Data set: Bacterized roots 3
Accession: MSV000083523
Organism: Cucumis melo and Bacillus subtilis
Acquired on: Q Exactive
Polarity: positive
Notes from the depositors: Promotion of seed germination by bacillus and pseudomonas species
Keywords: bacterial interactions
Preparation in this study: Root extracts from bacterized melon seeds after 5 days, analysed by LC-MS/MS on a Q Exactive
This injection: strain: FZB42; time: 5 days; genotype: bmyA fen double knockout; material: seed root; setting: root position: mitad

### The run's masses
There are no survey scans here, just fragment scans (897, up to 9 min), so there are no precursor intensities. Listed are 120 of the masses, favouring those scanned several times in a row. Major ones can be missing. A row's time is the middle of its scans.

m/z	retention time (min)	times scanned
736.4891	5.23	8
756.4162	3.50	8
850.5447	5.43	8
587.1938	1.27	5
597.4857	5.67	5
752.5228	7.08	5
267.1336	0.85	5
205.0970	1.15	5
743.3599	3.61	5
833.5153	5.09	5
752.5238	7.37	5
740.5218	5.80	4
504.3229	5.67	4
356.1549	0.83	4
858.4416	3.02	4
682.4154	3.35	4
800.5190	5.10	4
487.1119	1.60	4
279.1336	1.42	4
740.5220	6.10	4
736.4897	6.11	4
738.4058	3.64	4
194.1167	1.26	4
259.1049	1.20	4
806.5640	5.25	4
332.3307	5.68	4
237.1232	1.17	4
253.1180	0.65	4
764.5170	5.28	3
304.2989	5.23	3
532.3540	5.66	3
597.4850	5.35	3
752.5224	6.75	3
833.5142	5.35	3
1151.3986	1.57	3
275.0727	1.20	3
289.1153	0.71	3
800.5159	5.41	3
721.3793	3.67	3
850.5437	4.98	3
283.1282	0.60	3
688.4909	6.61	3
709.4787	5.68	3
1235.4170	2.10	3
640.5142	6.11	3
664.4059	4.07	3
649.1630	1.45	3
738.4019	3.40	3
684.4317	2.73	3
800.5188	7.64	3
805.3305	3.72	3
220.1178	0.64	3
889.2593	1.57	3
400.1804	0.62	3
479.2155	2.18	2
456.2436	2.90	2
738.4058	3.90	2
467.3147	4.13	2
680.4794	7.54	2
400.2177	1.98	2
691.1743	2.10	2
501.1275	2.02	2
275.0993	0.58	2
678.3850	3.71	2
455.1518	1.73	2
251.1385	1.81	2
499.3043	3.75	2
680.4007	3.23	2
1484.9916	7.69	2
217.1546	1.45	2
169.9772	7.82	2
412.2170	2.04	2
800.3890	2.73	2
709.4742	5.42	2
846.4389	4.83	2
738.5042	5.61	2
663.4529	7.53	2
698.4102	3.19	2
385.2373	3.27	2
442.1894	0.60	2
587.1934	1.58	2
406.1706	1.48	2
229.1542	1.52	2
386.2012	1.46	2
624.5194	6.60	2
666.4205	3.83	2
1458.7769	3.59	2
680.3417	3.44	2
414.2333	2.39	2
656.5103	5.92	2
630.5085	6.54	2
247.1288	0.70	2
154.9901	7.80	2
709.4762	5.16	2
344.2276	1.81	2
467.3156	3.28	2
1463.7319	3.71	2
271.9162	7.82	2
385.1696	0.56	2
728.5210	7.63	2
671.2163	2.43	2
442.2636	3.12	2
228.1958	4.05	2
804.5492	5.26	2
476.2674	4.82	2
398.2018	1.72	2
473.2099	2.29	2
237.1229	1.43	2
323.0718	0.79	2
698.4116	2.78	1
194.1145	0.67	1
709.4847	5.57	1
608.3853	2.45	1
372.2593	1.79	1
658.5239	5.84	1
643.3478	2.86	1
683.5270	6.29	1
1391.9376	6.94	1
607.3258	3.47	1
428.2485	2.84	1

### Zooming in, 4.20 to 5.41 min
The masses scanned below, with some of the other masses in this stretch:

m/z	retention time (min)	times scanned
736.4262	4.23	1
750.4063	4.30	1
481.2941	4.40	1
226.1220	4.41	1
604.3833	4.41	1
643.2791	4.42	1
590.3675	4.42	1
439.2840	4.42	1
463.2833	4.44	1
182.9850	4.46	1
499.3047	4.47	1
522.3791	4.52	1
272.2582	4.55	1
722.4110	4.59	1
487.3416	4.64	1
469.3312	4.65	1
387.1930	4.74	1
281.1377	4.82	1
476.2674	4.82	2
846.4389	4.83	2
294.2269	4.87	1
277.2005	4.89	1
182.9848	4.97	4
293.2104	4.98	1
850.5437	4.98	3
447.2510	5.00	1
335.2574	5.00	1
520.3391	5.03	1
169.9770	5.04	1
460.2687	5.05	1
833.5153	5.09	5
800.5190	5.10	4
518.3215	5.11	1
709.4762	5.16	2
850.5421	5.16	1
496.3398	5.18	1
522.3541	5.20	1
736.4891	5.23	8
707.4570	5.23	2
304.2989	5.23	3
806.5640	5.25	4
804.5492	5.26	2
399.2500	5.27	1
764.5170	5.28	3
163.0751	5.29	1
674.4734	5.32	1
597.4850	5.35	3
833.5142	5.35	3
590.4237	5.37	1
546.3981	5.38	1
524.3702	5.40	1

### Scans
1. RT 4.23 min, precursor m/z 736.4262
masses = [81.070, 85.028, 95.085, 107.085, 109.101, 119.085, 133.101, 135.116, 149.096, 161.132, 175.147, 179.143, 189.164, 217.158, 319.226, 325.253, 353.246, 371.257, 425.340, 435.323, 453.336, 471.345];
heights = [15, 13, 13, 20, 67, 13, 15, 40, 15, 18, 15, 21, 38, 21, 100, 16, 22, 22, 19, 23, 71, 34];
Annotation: C39H62NO12+; most likely C39H58O12 as [M+NH4]+. No structure assigned. Confidence 0.87.
Peaks: 81.070 C6H9+; 85.028 C4H5O2+; 95.085 C7H11+; 107.085 C8H11+; 109.101 C8H13+; 119.085 C9H11+; 133.101 C10H13+; 135.116 C10H15+; 149.096 C10H13O+; 161.132 C12H17+; 175.147 C13H19+; 179.143 C12H19O+; 189.164 C14H21+; 217.158 C15H21O+; 319.226 C20H31O3+; 325.253 C23H33O+; 353.246 C24H33O2+; 371.257 C24H35O3+; 425.340 C29H45O2+; 435.323 C30H43O2+; 453.336 C30H45O3+; 471.345 C30H47O4+

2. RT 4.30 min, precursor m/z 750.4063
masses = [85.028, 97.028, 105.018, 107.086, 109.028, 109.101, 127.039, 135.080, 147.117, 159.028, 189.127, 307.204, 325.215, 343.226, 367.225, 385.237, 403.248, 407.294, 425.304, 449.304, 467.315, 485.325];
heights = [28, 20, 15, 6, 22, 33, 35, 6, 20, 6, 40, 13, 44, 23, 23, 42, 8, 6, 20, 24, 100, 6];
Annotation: C39H60NO13+; most likely C39H56O13 as [M+NH4]+. No structure assigned. Confidence 0.81.
Candidates for C39H56O13 [M+NH4]+, with the chance of each: CC(C)=CC1CC(C)(O)C2C(CC3(C)C4CC=C5C(CC(OC6OC(COC(=O)CC(=O)O)C(O)C(O)C6O)C(=O)C5(C)C)C4(C)C(=O)CC23C)O1 (in silico) 0.17; other 0.83
Peaks: 85.028 C4H5O2+; 97.028 C5H5O2+; 105.018 C3H5O4+; 107.086 C8H11+; 109.028 C6H5O2+; 109.101 C8H13+; 127.039 C6H7O3+; 135.080 C9H11O+; 147.117 C11H15+; 159.028 C6H7O5+; 189.127 C13H17O+; 307.204 C22H27O+; 325.215 C22H29O2+; 343.226 C22H31O3+; 367.225 C24H31O3+; 385.237 C24H33O4+; 403.248 C24H35O5+; 407.294 C28H39O2+; 425.304 C28H41O3+; 449.304 C30H41O3+; 467.315 C30H43O4+; 485.325 C30H45O5+

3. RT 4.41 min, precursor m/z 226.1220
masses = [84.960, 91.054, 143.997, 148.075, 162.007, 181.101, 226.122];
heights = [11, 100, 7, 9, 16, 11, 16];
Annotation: Best ion formula, uncertain: C15H16NO+. Confidence 0.82.
Peaks: 91.054 C7H7+ loss of C8H9NO; 148.075 C9H10NO+ loss of C6H6; 181.101 C14H13+ loss of CH3NO; 226.122 C15H16NO+ (precursor)

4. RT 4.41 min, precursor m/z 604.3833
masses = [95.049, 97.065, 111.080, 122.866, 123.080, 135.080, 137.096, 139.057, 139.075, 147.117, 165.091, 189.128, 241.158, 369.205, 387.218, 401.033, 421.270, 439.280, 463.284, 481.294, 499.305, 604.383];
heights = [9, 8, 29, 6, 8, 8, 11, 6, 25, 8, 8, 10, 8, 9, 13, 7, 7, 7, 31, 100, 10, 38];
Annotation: Ion formula C34H54NO8+; adduct and structure open. Some main peaks are unassigned, so the spectrum may be mixed.

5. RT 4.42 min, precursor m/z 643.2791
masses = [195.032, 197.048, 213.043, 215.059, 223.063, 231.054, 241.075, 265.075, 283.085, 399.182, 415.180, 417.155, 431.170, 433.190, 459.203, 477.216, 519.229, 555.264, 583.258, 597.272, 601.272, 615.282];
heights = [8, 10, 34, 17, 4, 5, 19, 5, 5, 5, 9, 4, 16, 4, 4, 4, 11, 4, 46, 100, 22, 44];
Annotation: Mass differences fit CO to 615.282, CH2O2 to 597.272, C2H4O2 to 583.258.

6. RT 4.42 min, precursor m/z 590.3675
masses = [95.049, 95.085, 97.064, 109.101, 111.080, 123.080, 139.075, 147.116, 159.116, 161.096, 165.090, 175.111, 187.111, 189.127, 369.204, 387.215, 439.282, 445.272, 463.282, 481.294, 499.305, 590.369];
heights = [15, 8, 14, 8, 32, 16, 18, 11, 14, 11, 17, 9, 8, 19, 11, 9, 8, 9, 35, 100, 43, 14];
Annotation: Tentatively CCC(=O)OC(C)(C)C=CC(=O)C(C)(O)C1C(O)CC2(C)C3CC=C4C(CC(O)C(=O)C4(C)C)C3(C)C(=O)CC12C (C33H48O8, [M+NH4]+). Confidence 0.62.
Candidates for C33H48O8 [M+NH4]+, with the chance of each: CCC(=O)OC(C)(C)C=CC(=O)C(C)(O)C1C(O)CC2(C)C3CC=C4C(CC(O)C(=O)C4(C)C)C3(C)C(=O)CC12C 0.62; other 0.38
Peaks: 95.049 C6H7O+; 95.085 C7H11+; 97.064 C6H9O+; 109.101 C8H13+; 111.080 C7H11O+; 123.080 C8H11O+; 139.075 C8H11O2+; 147.116 C11H15+; 159.116 C12H15+; 161.096 C11H13O+; 165.090 C10H13O2+; 175.111 C12H15O+; 187.111 C13H15O+; 189.127 C13H17O+; 369.204 C23H29O4+; 387.215 C23H31O5+; 439.282 C28H39O4+ loss of C5H13NO4; 445.272 C30H37O3+; 463.282 C30H39O4+; 481.294 C30H41O5+; 499.305 C30H43O6+ loss of C3H9NO2; 590.369 C33H52NO8+ (precursor)

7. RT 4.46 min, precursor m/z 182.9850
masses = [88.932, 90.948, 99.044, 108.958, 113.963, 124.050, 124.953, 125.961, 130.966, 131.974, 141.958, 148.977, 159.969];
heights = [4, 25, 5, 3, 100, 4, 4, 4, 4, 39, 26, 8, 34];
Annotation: Likely inorganic or metal-containing ion. Confidence 0.80.

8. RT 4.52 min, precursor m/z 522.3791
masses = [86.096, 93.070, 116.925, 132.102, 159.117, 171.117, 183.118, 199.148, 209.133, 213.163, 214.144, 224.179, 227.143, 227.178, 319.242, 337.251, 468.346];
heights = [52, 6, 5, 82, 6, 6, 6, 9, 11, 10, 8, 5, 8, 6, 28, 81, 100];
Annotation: Leucocholic acid, CC(C)CC(NC(=O)CCC(C)C1CCC2C3C(O)CC4CC(O)CCC4(C)C3CC(O)C12C)C(=O)O or a close isomer (C30H51NO6, [M+H]+). Confidence 0.95.
Candidates for C30H51NO6 [M+H]+, with the chance of each: Leucocholic acid, CC(C)CC(NC(=O)CCC(C)C1CCC2C3C(O)CC4CC(O)CCC4(C)C3CC(O)C12C)C(=O)O 0.08; Ile-CA, CCC(C)C(NC(=O)CCC(C)C1CCC2C3C(O)CC4CC(O)CCC4(C)C3CC(O)C12C)C(=O)O 0.06; CC(CCC(=O)NCCCCCC(=O)O)C1CCC2C3C(O)CC4CC(O)CCC4(C)C3CC(O)C12C 0.06; CCC(C)C(NC(=O)CCC(C)C1CCC2C3CC(O)C4CC(O)CCC4(C)C3CC(O)C12C)C(=O)O 0.03; COC(=O)C(NC(=O)CCC(C)C1CCC2C3C(O)CC4CC(O)CCC4(C)C3CC(O)C12C)C(C)C 0.03; other 0.74
Peaks: 86.096 C5H12N+; 93.070 C7H9+; 132.102 C6H14NO2+; 159.117 C12H15+; 171.117 C13H15+; 199.148 C15H19+; 209.133 C16H17+; 213.163 C16H21+; 214.144 C11H20NO3+; 227.143 C16H19O+; 227.178 C17H23+; 468.346 C30H46NO3+ loss of 3 H2O

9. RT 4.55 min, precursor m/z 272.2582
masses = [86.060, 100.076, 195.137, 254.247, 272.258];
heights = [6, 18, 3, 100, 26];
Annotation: C16H34NO2+; most likely C16H33NO2 as [M+H]+. No structure assigned. Confidence 0.80.
Candidates for C16H33NO2 [M+H]+, with the chance of each: CCCCCCCCCCCCN1CCOC(O)C1 (in silico) 0.11; other 0.89
Peaks: 86.060 C4H8NO+ loss of C12H26O; 100.076 C5H10NO+ loss of C11H24O; 254.247 C16H32NO+ loss of H2O; 272.258 C16H34NO2+ (precursor)

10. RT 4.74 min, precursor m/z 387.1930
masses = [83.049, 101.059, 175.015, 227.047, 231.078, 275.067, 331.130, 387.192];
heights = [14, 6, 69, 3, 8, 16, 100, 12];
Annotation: Best ion formula, uncertain: C21H27N2O5+. Confidence 0.75.
Peaks: 83.049 C5H7O+; 101.059 C5H9O2+; 275.067 C13H11N2O5+ loss of C8H16; 331.130 C17H19N2O5+ loss of C4H8; 387.192 C21H27N2O5+ (precursor)

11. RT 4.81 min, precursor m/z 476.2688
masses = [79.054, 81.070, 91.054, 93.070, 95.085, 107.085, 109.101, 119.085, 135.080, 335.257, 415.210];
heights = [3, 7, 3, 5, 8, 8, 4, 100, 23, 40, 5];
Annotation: Tentative formulas, best first: C23H42NO7S+ 0.20. By mass alone: 119.085 C9H11+, 107.085 C8H11+, 95.085 C7H11+, 81.070 C6H9+.

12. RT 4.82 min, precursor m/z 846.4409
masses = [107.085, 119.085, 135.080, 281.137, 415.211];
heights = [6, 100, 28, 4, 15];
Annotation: By mass alone: 119.085 C9H11+, 107.085 C8H11+.

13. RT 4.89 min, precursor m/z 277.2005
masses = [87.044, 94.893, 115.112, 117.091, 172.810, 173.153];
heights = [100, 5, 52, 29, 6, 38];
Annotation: C14H29O5+; most likely C14H28O5 as [M+H]+. No structure assigned. Confidence 0.99.
Peaks: 87.044 C4H7O2+ loss of C10H22O3; 115.112 C7H15O+ loss of C7H14O4; 117.091 C6H13O2+ loss of C8H16O3; 173.153 C10H21O2+ loss of C4H8O3

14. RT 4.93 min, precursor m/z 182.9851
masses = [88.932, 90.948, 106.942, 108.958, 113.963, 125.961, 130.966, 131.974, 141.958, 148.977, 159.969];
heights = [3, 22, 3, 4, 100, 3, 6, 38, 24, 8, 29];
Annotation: Likely inorganic or metal-containing ion. Confidence 0.80.

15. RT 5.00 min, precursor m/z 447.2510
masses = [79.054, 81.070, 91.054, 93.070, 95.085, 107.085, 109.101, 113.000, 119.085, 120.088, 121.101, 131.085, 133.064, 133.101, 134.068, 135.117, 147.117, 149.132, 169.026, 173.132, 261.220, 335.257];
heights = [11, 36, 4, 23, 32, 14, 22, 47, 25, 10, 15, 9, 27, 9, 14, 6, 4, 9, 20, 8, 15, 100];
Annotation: Best ion formula, uncertain: C22H40O7P+. Confidence 0.54.
Candidates for C22H39O7P [M+H]+, with the chance of each: CCC=CCC=CCC=CCCCCCCCC(=O)OCC(O)COP(=O)(O)OC (in silico) 0.17; other 0.83
Peaks: 79.054 C6H7+; 81.070 C6H9+; 91.054 C7H7+; 93.070 C7H9+; 95.085 C7H11+; 107.085 C8H11+; 109.101 C8H13+; 113.000 CH6O4P+; 119.085 C9H11+; 121.101 C9H13+; 131.085 C10H11+; 133.064 C9H9O+; 133.101 C10H13+; 135.117 C10H15+; 147.117 C11H15+; 149.132 C11H17+; 169.026 C4H10O5P+; 173.132 C13H17+; 261.220 C18H29O+ loss of C4H11O6P; 335.257 C21H35O3+ loss of CH5O4P

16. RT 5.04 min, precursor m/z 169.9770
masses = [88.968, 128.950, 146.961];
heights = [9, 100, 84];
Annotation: Likely inorganic or metal-containing ion. Confidence 0.80.

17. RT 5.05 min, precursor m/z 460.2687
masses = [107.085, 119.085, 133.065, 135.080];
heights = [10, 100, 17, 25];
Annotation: C26H38NO6+; most likely C26H34O6 as [M+NH4]+. No structure assigned. This scan alone may not settle the call. Confidence 0.74.
Peaks: 107.085 C8H11+; 119.085 C9H11+; 133.065 C9H9O+; 135.080 C9H11O+

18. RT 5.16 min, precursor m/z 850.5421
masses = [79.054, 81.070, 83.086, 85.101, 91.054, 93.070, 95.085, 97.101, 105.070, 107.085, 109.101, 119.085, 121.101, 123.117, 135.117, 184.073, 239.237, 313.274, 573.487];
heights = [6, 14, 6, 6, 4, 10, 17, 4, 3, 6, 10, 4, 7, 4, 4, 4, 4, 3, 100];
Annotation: Lipid: PI 34:3 (C43H77O13P, [M+NH4]+).
Peaks: 79.054 C6H7+; 81.070 C6H9+; 83.086 C6H11+; 85.101 C6H13+; 93.070 C7H9+; 95.085 C7H11+; 97.101 C7H13+; 107.085 C8H11+; 109.101 C8H13+; 121.101 C9H13+; 123.117 C9H15+; 135.117 C10H15+; 573.487 C37H65O4+

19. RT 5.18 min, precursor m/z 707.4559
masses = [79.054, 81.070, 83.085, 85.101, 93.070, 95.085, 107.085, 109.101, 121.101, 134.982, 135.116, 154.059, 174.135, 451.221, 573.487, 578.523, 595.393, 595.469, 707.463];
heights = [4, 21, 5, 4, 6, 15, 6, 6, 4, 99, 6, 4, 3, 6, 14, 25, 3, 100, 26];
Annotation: C38H69NaO8P+; most likely C38H69O8P as [M+Na]+. No structure assigned. Confidence 0.94.
Peaks: 81.070 C6H9+; 83.085 C6H11+; 85.101 C6H13+; 93.070 C7H9+; 95.085 C7H11+; 107.085 C8H11+; 109.101 C8H13+; 121.101 C9H13+; 134.982 CH5NaO4P+; 135.116 C10H15+; 451.221 C22H37NaO6P+; 707.463 C38H69NaO8P+ (precursor)

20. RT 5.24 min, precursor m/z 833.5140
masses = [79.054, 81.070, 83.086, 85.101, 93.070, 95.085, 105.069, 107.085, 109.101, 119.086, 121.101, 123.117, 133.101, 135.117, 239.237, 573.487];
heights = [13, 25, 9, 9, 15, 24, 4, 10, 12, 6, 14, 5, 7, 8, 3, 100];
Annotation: Comes out with scan 18, and the two masses fit one molecule, C43H77O13P, as [M+NH4]+ there and [M+H]+ here. Tentatively the lipid PI 34:3 (C43H77O13P, [M+H]+). Confidence 0.53.
Peaks: 79.054 C6H7+; 81.070 C6H9+; 83.086 C6H11+; 85.101 C6H13+; 93.070 C7H9+; 95.085 C7H11+; 105.069 C8H9+; 107.085 C8H11+; 109.101 C8H13+; 119.086 C9H11+; 121.101 C9H13+; 123.117 C9H15+; 133.101 C10H13+; 135.117 C10H15+; 573.487 C37H65O4+

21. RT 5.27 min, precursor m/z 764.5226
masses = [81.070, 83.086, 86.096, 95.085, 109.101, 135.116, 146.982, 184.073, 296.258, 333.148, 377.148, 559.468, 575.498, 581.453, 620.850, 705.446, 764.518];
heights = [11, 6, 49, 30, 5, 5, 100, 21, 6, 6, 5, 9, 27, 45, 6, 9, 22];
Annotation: C41H76NNaO8P+; most likely C41H76NO8P as [M+Na]+. No structure assigned. Confidence 0.88. Likely class: Glycerophospholipids. This scan alone may not settle the call.
Peaks: 81.070 C6H9+; 83.086 C6H11+; 86.096 C5H12N+; 95.085 C7H11+; 109.101 C8H13+; 135.116 C10H15+; 146.982 C2H5NaO4P+; 296.258 C18H34NO2+; 333.148 C22H21O3+; 377.148 C18H27NaO5P+; 559.468 C34H64NaO4+; 575.498 C35H68NaO4+ loss of C6H8NO4P; 705.446 C38H67NaO8P+ loss of C3H9N; 764.518 C41H76NNaO8P+ (precursor)

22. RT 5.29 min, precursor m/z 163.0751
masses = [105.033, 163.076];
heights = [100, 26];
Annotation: C10H11O2+; most likely C10H10O2 as [M+H]+. No structure assigned. Confidence 0.80.
Candidates for C10H10O2 [M+H]+, with the chance of each: Allyl benzoate, C=CCOC(=O)c1ccccc1 0.33; Benzoylacetone, CC(=O)CC(=O)c1ccccc1 0.09; other 0.58
Peaks: 105.033 C7H5O+ loss of C3H6O; 163.076 C10H11O2+ (precursor)

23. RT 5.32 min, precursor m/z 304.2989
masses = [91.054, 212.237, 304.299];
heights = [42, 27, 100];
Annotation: Benzododecinium, CCCCCCCCCCCC[N+](C)(C)Cc1ccccc1 or a close isomer (C21H38N, [M]+). Confidence 0.97. Likely class: Benzene and substituted derivatives.
Peaks: 91.054 C7H7+; 212.237 C14H30N+ loss of C7H8; 304.299 C21H38N+ (precursor)

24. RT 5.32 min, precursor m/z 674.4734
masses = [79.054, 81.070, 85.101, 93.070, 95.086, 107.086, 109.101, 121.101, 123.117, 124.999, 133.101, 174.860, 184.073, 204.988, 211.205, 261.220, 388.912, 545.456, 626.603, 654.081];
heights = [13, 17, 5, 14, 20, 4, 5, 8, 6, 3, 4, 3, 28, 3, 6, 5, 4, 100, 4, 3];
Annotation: Tentative formulas, best first: C36H69NO8P+ 0.63; C38H64N3O7+ 0.17. The first would be C36H68NO8P as [M+H]+. If C36H69NO8P+: assigned product ions: 545.456 C35H61O4+, 261.220 C18H29O+, 211.205 C14H27O+, 184.073 C5H15NO4P+, 123.117 C9H15+, 121.101 C9H13+, 109.101 C8H13+, 95.086 C7H11+, 93.070 C7H9+, 85.101 C6H13+, 81.070 C6H9+, 79.054 C6H7+.

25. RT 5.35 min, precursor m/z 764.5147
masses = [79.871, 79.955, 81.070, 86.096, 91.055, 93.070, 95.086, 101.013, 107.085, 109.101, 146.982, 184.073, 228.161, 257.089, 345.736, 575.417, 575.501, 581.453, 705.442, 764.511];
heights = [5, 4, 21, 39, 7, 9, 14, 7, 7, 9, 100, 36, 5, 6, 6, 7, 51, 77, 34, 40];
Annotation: Best ion formula, uncertain: C41H76NNaO8P+. This scan alone may not settle the call. Confidence 0.73.
Peaks: 81.070 C6H9+; 86.096 C5H12N+; 91.055 C7H7+; 93.070 C7H9+; 95.086 C7H11+; 107.085 C8H11+; 109.101 C8H13+; 146.982 C2H5NaO4P+; 575.417 C33H61NaO4P+ loss of C8H15NO4; 705.442 C38H67NaO8P+ loss of C3H9N; 764.511 C41H76NNaO8P+ (precursor)

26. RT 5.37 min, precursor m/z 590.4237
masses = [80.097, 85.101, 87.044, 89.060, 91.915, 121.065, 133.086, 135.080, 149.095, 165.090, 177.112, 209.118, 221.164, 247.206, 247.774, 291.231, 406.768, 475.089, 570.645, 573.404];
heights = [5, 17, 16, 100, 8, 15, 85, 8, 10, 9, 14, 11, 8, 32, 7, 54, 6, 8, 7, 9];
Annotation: [M+NH4]+ of C31H56O9; a weak lead is CCCCCCCCCc1ccc(OCCOCCOCCOCCOCCOCCOCCOCCO)cc1 or something close to it. Confidence 0.52.
Candidates for C31H56O9 [M+NH4]+, with the chance of each: CCCCCCCCCc1ccc(OCCOCCOCCOCCOCCOCCOCCOCCO)cc1 0.30; CCCCCCC(C)(C)c1ccc(OCCOCCOCCOCCOCCOCCOCCOCCO)cc1 0.20; other 0.50
Peaks: 85.101 C6H13+; 87.044 C4H7O2+; 121.065 C8H9O+; 135.080 C9H11O+; 149.095 C10H13O+; 165.090 C10H13O2+; 209.118 C12H17O3+; 247.206 C17H27O+; 291.231 C19H31O2+

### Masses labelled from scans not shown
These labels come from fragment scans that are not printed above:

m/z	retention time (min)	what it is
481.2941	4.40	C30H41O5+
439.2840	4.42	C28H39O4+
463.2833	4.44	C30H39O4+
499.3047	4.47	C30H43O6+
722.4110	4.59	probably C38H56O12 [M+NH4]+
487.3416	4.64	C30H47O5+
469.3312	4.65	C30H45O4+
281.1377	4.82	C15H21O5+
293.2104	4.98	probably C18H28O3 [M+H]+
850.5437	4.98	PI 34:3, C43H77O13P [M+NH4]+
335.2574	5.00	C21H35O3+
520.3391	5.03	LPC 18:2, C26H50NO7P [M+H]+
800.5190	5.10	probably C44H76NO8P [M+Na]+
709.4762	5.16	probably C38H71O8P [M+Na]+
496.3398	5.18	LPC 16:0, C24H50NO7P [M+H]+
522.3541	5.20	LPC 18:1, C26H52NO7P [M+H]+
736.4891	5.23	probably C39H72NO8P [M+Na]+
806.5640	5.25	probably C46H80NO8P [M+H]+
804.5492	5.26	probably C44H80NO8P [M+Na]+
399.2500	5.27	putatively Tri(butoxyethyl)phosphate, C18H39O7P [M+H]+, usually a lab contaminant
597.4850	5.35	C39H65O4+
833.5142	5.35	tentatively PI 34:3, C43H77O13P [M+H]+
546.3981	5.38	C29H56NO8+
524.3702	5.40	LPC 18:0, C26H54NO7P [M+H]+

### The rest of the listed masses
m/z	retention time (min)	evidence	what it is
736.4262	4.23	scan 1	probably C39H58O12 [M+NH4]+
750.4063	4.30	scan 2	probably C39H56O13 [M+NH4]+
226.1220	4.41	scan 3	tentatively C15H16NO+
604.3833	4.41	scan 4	probably C34H54NO8+ (the spectrum may be mixed)
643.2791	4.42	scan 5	no label
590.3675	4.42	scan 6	tentatively CCC(=O)OC(C)(C)C=CC(=O)C(C)(O)C1C(O)CC2(C)C3CC=C4C(CC(O)C(=O)C4(C)C)C3(C)C(=O)CC12C, C33H48O8 [M+NH4]+
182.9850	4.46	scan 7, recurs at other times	probably an inorganic or metal-containing ion (perhaps background, or a peak's tail)
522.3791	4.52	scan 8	Leucocholic acid or an isomer, C30H51NO6 [M+H]+
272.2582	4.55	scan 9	probably C16H33NO2 [M+H]+
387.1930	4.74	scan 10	tentatively C21H27N2O5+
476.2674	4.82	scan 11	no label
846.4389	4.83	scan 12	no label
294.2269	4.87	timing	probably [M+NH4]+ of the molecule that gives 277.2005 (C14H28O5)
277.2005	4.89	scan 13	probably C14H28O5 [M+H]+
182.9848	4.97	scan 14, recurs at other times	probably an inorganic or metal-containing ion (perhaps background, or a peak's tail)
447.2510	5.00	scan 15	tentatively C22H40O7P+
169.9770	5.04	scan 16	probably an inorganic or metal-containing ion
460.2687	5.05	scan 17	probably C26H34O6 [M+NH4]+
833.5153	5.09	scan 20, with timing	probably [M+H]+ of the molecule that gives 850.5421 (PI 34:3)
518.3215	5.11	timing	probably [M+Na]+ of the molecule that gives 496.3398 (LPC 16:0)
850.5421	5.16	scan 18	PI 34:3, C43H77O13P [M+NH4]+
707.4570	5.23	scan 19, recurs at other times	probably C38H69O8P [M+Na]+ (perhaps background, or a peak's tail)
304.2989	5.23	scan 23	Benzododecinium or an isomer, C21H38N [M]+, usually a lab contaminant
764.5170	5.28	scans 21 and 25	probably C41H76NO8P [M+Na]+
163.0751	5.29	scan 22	probably C10H10O2 [M+H]+
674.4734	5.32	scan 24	no label
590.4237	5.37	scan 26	tentatively CCCCCCCCCc1ccc(OCCOCCOCCOCCOCCOCCOCCOCCO)cc1 or an isomer, C31H56O9 [M+NH4]+, usually a lab contaminant

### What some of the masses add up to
- At 4.89 min, 2 masses probably come from one molecule, C14H28O5: 277.2005 [M+H]+ and 294.2269 [M+NH4]+.
- At 5.16 min, 2 masses probably come from one molecule, PI 34:3 (C43H77O13P): 850.5421 [M+NH4]+ and 833.5153 [M+H]+.
- At 5.18 min, 2 masses probably come from one molecule, LPC 16:0 (C24H50NO7P): 496.3398 [M+H]+ and 518.3215 [M+Na]+.